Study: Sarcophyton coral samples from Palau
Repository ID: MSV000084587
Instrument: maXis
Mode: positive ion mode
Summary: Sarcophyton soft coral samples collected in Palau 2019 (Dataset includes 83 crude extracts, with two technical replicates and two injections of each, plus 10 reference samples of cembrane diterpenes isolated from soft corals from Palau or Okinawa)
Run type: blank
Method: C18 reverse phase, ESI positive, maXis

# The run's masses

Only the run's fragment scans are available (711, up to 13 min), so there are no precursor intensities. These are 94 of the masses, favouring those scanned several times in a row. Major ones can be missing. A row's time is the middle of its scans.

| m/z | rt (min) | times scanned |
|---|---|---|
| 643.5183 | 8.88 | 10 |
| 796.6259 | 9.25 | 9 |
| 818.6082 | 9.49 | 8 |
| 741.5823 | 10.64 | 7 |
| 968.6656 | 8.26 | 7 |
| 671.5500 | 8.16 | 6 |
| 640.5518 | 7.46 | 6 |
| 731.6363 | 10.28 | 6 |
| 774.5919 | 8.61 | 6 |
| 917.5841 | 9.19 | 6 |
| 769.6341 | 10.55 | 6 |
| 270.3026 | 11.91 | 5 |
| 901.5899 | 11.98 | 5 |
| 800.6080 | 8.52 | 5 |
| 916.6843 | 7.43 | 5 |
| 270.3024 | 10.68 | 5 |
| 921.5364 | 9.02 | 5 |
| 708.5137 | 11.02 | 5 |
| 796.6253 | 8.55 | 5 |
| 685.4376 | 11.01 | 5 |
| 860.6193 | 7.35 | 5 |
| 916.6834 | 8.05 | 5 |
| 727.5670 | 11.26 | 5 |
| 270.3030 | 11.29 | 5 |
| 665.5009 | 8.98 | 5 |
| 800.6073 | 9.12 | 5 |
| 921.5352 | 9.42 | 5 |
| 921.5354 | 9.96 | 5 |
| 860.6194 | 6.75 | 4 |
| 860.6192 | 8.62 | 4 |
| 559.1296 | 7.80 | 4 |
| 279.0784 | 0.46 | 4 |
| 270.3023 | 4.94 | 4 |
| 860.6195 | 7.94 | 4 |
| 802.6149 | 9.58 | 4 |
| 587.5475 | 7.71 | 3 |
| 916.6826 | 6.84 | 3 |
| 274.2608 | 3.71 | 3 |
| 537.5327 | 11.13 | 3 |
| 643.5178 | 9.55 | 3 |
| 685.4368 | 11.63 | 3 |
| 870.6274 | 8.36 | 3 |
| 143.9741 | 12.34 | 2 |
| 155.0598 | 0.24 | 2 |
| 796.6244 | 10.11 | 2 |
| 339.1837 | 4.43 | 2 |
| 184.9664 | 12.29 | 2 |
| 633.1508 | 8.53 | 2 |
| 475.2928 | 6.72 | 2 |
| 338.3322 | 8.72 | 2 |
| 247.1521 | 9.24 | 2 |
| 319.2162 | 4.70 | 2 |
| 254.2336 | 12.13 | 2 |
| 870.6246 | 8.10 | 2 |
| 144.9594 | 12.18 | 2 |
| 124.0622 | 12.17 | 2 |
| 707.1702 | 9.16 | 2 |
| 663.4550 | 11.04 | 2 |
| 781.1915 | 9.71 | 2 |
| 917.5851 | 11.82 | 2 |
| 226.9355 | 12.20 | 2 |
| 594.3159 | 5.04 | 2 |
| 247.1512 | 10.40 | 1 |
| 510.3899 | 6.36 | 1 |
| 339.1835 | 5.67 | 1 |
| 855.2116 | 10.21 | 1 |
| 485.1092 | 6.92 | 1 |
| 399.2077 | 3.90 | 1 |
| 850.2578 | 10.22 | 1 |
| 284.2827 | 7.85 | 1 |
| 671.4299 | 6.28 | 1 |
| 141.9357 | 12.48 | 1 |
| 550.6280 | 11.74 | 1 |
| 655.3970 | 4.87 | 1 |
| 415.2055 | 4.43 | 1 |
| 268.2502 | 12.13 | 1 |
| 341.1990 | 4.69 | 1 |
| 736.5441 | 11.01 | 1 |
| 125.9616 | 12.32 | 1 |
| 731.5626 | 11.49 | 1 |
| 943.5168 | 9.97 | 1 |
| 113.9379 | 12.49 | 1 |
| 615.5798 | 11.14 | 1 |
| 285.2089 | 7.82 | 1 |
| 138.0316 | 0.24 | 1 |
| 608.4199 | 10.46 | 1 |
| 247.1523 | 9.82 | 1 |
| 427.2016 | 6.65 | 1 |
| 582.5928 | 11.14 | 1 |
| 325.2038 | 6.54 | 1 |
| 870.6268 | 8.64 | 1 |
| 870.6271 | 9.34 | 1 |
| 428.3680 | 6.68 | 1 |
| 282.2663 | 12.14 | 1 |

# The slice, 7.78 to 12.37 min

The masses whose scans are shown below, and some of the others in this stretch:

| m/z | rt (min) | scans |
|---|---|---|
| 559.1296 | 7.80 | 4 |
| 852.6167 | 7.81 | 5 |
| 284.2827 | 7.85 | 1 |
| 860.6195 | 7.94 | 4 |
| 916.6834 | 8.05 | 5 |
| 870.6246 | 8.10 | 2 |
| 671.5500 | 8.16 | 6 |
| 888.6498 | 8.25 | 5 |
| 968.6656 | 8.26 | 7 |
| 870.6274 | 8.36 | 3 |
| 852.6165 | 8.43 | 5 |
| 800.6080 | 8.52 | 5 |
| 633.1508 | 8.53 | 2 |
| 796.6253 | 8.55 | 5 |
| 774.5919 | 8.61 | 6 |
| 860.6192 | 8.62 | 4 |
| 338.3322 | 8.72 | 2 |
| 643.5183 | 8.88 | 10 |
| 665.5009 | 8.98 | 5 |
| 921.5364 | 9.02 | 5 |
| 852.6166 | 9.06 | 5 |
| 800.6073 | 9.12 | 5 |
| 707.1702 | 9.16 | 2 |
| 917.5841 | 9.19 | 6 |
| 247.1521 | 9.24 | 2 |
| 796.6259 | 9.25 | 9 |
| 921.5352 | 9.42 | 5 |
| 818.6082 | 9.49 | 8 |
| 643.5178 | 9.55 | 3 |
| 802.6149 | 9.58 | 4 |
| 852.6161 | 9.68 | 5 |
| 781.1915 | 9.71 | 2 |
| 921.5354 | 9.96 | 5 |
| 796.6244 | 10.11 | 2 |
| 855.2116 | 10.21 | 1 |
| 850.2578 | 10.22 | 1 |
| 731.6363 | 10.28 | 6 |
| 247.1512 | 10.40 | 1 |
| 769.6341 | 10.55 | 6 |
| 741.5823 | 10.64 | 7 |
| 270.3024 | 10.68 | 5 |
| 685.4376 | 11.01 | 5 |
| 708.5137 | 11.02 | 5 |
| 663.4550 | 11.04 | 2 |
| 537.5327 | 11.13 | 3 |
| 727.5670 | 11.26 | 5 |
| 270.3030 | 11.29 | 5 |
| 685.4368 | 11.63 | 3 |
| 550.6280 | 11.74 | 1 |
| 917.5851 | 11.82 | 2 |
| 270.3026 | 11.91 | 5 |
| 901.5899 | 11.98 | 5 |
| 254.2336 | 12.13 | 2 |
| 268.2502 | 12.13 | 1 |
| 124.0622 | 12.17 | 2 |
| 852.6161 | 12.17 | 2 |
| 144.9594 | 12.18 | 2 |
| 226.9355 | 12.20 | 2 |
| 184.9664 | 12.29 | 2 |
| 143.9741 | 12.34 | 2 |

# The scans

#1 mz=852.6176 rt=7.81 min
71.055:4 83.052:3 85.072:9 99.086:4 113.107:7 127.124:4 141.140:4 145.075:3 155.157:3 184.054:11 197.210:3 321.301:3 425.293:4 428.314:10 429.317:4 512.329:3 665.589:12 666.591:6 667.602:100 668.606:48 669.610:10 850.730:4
Tentative composition C48H87NO9P+.
Peaks:
  428.314 = C20H47NO6P+
  665.589 = C45H77O3+ (C3H10NO6P lost)
  667.602 = C45H79O3+ (C3H8NO6P lost)

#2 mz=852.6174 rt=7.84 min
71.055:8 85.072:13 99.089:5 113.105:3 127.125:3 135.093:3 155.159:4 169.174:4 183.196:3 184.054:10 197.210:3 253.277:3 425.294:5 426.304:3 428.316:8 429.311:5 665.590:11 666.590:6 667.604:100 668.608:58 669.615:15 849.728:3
Tentative composition C48H87NO9P+.
Peaks:
  428.316 = C27H42NO3+
  429.311 = C24H46O4P+
  667.604 = C45H79O3+ (C3H8NO6P lost)
  668.608 = C41H83NO3P+ (C7H4O6 lost)

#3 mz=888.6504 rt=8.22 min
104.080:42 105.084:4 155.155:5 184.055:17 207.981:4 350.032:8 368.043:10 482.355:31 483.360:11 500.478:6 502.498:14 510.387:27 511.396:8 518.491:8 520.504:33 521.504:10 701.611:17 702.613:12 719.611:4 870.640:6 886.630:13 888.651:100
Mass differences fit H2O to 870.640. Small ions: 155.155 C9H19N2+.

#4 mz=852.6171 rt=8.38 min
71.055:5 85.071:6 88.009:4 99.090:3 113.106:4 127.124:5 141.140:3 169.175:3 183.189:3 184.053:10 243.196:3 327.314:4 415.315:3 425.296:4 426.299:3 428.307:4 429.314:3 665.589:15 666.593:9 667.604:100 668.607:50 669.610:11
Tentative composition C48H87NO9P+.
Peaks:
  665.589 = C45H77O3+ (C3H10NO6P lost)
  666.593 = C41H81NO3P+ (C7H6O6 lost)
  667.604 = C45H79O3+ (C3H8NO6P lost)

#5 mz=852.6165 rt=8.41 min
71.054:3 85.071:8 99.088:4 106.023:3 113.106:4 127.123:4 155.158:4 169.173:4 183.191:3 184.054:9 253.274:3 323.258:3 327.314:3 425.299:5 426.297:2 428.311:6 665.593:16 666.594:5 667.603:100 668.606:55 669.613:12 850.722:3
Tentative composition C48H87NO9P+.
Peaks:
  667.603 = C45H79O3+ (C3H8NO6P lost)

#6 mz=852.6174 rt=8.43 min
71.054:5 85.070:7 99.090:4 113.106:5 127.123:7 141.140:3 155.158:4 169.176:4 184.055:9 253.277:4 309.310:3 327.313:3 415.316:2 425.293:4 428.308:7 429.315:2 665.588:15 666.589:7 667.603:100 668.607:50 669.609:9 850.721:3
Tentative composition C48H87NO9P+.
Peaks:
  665.588 = C45H77O3+ (C3H10NO6P lost)
  667.603 = C45H79O3+ (C3H8NO6P lost)

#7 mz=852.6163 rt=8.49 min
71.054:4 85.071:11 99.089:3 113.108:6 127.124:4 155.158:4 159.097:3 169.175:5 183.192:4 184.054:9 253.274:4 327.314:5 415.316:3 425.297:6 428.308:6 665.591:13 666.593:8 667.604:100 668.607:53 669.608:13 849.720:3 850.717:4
Tentative composition C48H87NO9P+.
Peaks:
  666.593 = C41H81NO3P+ (C7H6O6 lost)
  667.604 = C45H79O3+ (C3H8NO6P lost)

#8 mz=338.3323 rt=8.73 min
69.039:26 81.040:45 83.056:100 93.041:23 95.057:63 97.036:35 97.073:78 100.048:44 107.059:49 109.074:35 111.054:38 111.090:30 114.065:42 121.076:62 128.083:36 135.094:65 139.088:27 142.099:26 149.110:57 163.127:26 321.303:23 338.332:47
Small ions: 121.076 C7H9N2+.

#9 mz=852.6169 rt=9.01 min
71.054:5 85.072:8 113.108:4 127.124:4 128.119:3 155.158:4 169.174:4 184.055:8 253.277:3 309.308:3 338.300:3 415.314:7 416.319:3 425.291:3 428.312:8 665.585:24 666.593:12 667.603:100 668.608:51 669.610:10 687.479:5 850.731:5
Tentative composition C48H87NO9P+.
Peaks:
  666.593 = C41H81NO3P+ (C7H6O6 lost)
  667.603 = C45H79O3+ (C3H8NO6P lost)
  668.608 = C45H80O3+•

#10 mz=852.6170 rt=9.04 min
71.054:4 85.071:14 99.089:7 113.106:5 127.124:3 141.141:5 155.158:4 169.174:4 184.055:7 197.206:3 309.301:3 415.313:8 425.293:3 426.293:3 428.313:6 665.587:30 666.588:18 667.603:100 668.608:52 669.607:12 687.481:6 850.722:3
Tentative composition C48H87NO9P+.
Peaks:
  428.313 = C20H47NO6P+
  665.587 = C45H77O3+ (C3H10NO6P lost)
  667.603 = C45H79O3+ (C3H8NO6P lost)

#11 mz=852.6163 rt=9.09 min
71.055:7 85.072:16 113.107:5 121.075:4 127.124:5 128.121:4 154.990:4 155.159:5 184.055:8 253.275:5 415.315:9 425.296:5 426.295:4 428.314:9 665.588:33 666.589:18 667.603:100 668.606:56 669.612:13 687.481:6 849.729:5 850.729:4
Tentative composition C48H87NO9P+.
Peaks:
  428.314 = C20H47NO6P+
  665.588 = C45H77O3+ (C3H10NO6P lost)
  667.603 = C45H79O3+ (C3H8NO6P lost)

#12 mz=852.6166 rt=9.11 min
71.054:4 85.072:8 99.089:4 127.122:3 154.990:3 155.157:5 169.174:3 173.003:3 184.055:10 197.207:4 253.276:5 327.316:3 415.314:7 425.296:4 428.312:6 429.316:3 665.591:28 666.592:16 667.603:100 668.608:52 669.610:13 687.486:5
Tentative composition C48H87NO9P+.
Peaks:
  666.592 = C41H81NO3P+ (C7H6O6 lost)
  667.603 = C45H79O3+ (C3H8NO6P lost)
  668.608 = C45H80O3+•

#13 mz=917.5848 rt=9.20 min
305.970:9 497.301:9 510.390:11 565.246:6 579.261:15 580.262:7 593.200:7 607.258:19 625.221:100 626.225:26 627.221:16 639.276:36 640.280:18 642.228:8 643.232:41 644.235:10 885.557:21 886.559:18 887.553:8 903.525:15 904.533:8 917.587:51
Mass differences fit CH4O to 885.557.

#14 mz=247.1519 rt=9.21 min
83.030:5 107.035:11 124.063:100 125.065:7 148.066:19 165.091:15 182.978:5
No confident match or formula.

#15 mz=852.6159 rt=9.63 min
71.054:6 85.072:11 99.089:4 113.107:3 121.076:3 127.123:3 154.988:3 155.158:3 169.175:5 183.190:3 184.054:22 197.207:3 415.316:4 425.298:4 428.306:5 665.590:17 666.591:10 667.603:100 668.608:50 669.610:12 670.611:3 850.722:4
Tentative composition C48H87NO9P+.

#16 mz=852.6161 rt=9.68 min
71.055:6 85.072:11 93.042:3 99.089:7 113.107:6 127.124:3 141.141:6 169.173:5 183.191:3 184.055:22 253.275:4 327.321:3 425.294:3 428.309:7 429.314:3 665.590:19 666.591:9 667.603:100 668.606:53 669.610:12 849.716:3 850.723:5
Tentative composition C48H87NO9P+.

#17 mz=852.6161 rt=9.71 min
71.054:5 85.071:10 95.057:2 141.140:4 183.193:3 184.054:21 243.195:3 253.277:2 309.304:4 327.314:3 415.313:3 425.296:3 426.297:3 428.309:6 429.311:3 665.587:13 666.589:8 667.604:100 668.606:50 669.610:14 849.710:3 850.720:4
Tentative composition C48H87NO9P+.
Peaks:
  665.587 = C45H77O3+ (C3H10NO6P lost)
  667.604 = C45H79O3+ (C3H8NO6P lost)

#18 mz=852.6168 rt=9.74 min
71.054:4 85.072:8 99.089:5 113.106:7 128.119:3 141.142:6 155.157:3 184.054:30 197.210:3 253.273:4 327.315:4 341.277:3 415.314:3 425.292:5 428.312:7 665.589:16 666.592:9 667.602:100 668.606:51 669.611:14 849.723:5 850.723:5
Tentative composition C48H87NO9P+.
Peaks:
  665.589 = C45H77O3+ (C3H10NO6P lost)
  667.602 = C45H79O3+ (C3H8NO6P lost)

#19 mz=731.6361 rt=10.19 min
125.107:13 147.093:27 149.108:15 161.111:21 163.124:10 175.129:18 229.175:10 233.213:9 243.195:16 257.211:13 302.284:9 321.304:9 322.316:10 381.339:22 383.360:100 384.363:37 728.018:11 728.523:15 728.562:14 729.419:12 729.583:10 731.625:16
Small ions: 125.107 C7H13N2+.

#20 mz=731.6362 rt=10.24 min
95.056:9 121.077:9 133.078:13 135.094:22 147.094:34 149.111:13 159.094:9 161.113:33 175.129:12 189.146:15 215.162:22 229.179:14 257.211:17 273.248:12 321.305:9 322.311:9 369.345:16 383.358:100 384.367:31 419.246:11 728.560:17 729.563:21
No confident match or formula.

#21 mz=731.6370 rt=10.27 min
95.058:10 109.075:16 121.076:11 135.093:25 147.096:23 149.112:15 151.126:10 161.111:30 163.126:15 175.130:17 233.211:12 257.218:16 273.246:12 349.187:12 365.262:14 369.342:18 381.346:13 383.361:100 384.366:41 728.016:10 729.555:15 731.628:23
Small ions: 121.076 C7H9N2+.

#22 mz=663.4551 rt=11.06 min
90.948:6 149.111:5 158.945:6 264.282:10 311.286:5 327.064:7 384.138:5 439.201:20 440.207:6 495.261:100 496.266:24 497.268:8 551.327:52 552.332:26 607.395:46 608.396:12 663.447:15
Ion formula C42H64O4P+; adduct and structure open. A better scan would help confirm this.

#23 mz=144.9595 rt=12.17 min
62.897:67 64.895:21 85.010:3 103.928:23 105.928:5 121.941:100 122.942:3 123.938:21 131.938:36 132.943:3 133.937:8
Likely inorganic or metal-containing ion.

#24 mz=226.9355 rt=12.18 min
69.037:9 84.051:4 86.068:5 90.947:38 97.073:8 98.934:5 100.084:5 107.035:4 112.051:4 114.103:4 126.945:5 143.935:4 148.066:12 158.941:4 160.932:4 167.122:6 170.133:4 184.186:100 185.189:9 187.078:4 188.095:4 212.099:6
Likely inorganic or metal-containing ion. A better scan would help confirm this.

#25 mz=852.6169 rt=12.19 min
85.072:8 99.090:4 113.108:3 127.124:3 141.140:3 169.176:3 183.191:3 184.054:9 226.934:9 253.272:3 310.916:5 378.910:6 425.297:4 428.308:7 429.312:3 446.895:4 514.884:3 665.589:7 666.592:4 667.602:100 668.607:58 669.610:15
Tentative composition C48H87NO9P+.
Peaks:
  667.602 = C45H79O3+ (C3H8NO6P lost)

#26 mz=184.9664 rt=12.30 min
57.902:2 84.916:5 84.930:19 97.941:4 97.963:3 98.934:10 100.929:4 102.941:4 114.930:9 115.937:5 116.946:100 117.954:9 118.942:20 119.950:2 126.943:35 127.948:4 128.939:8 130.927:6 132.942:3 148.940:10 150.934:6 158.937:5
Likely inorganic or metal-containing ion.

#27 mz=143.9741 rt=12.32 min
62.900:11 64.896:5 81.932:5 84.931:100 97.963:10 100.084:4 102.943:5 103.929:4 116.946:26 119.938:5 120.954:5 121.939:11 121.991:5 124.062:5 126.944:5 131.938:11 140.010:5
Likely inorganic or metal-containing ion.

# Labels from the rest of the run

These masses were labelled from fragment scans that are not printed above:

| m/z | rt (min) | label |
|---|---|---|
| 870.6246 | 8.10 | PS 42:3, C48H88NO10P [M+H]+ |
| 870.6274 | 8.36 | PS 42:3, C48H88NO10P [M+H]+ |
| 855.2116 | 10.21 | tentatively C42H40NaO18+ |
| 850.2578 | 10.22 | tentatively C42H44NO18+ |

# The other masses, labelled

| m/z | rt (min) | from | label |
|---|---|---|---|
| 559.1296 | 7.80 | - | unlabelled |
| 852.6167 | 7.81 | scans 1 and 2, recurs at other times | tentatively C48H87NO9P+ (perhaps background, or a peak's tail) |
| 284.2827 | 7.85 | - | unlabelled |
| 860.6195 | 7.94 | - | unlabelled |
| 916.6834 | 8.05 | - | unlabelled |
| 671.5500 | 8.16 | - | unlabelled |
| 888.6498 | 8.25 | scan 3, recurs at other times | unlabelled (perhaps background, or a peak's tail) |
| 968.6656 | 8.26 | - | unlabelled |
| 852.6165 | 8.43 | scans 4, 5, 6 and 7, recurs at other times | tentatively C48H87NO9P+ (perhaps background, or a peak's tail) |
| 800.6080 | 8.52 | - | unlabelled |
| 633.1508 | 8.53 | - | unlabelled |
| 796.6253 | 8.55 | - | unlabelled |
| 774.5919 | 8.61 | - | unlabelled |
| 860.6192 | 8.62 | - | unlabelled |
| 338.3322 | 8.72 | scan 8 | unlabelled |
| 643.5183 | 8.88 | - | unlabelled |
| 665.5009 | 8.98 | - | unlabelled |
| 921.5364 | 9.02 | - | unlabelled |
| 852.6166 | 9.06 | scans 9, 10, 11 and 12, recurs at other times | tentatively C48H87NO9P+ (perhaps background, or a peak's tail) |
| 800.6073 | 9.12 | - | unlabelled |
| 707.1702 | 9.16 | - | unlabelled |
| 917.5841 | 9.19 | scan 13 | unlabelled |
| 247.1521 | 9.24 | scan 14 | unlabelled |
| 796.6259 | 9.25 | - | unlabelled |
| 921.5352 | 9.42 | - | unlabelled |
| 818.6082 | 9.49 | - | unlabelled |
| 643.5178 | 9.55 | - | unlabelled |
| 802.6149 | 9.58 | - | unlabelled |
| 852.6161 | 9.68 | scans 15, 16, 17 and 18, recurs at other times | tentatively C48H87NO9P+ (perhaps background, or a peak's tail) |
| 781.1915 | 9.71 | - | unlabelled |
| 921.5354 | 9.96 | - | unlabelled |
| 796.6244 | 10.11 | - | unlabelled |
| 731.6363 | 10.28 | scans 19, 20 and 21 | unlabelled |
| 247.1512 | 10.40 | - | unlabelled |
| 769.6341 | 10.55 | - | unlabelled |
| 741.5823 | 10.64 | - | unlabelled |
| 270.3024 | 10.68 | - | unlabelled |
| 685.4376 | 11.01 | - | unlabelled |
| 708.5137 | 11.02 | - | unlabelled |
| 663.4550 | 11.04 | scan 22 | probably C42H64O4P+ |
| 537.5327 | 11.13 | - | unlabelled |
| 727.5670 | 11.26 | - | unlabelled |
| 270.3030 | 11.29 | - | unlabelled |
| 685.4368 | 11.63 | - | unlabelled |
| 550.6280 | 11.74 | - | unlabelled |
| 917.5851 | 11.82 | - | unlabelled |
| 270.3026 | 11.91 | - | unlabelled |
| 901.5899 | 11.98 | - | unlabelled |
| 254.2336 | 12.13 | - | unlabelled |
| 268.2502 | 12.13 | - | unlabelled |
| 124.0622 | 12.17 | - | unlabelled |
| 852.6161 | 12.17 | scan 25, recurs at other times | tentatively C48H87NO9P+ (perhaps background, or a peak's tail) |
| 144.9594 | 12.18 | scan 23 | probably an inorganic or metal-containing ion |
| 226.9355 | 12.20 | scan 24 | probably an inorganic or metal-containing ion |
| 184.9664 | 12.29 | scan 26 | probably an inorganic or metal-containing ion |
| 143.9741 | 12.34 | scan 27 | probably an inorganic or metal-containing ion |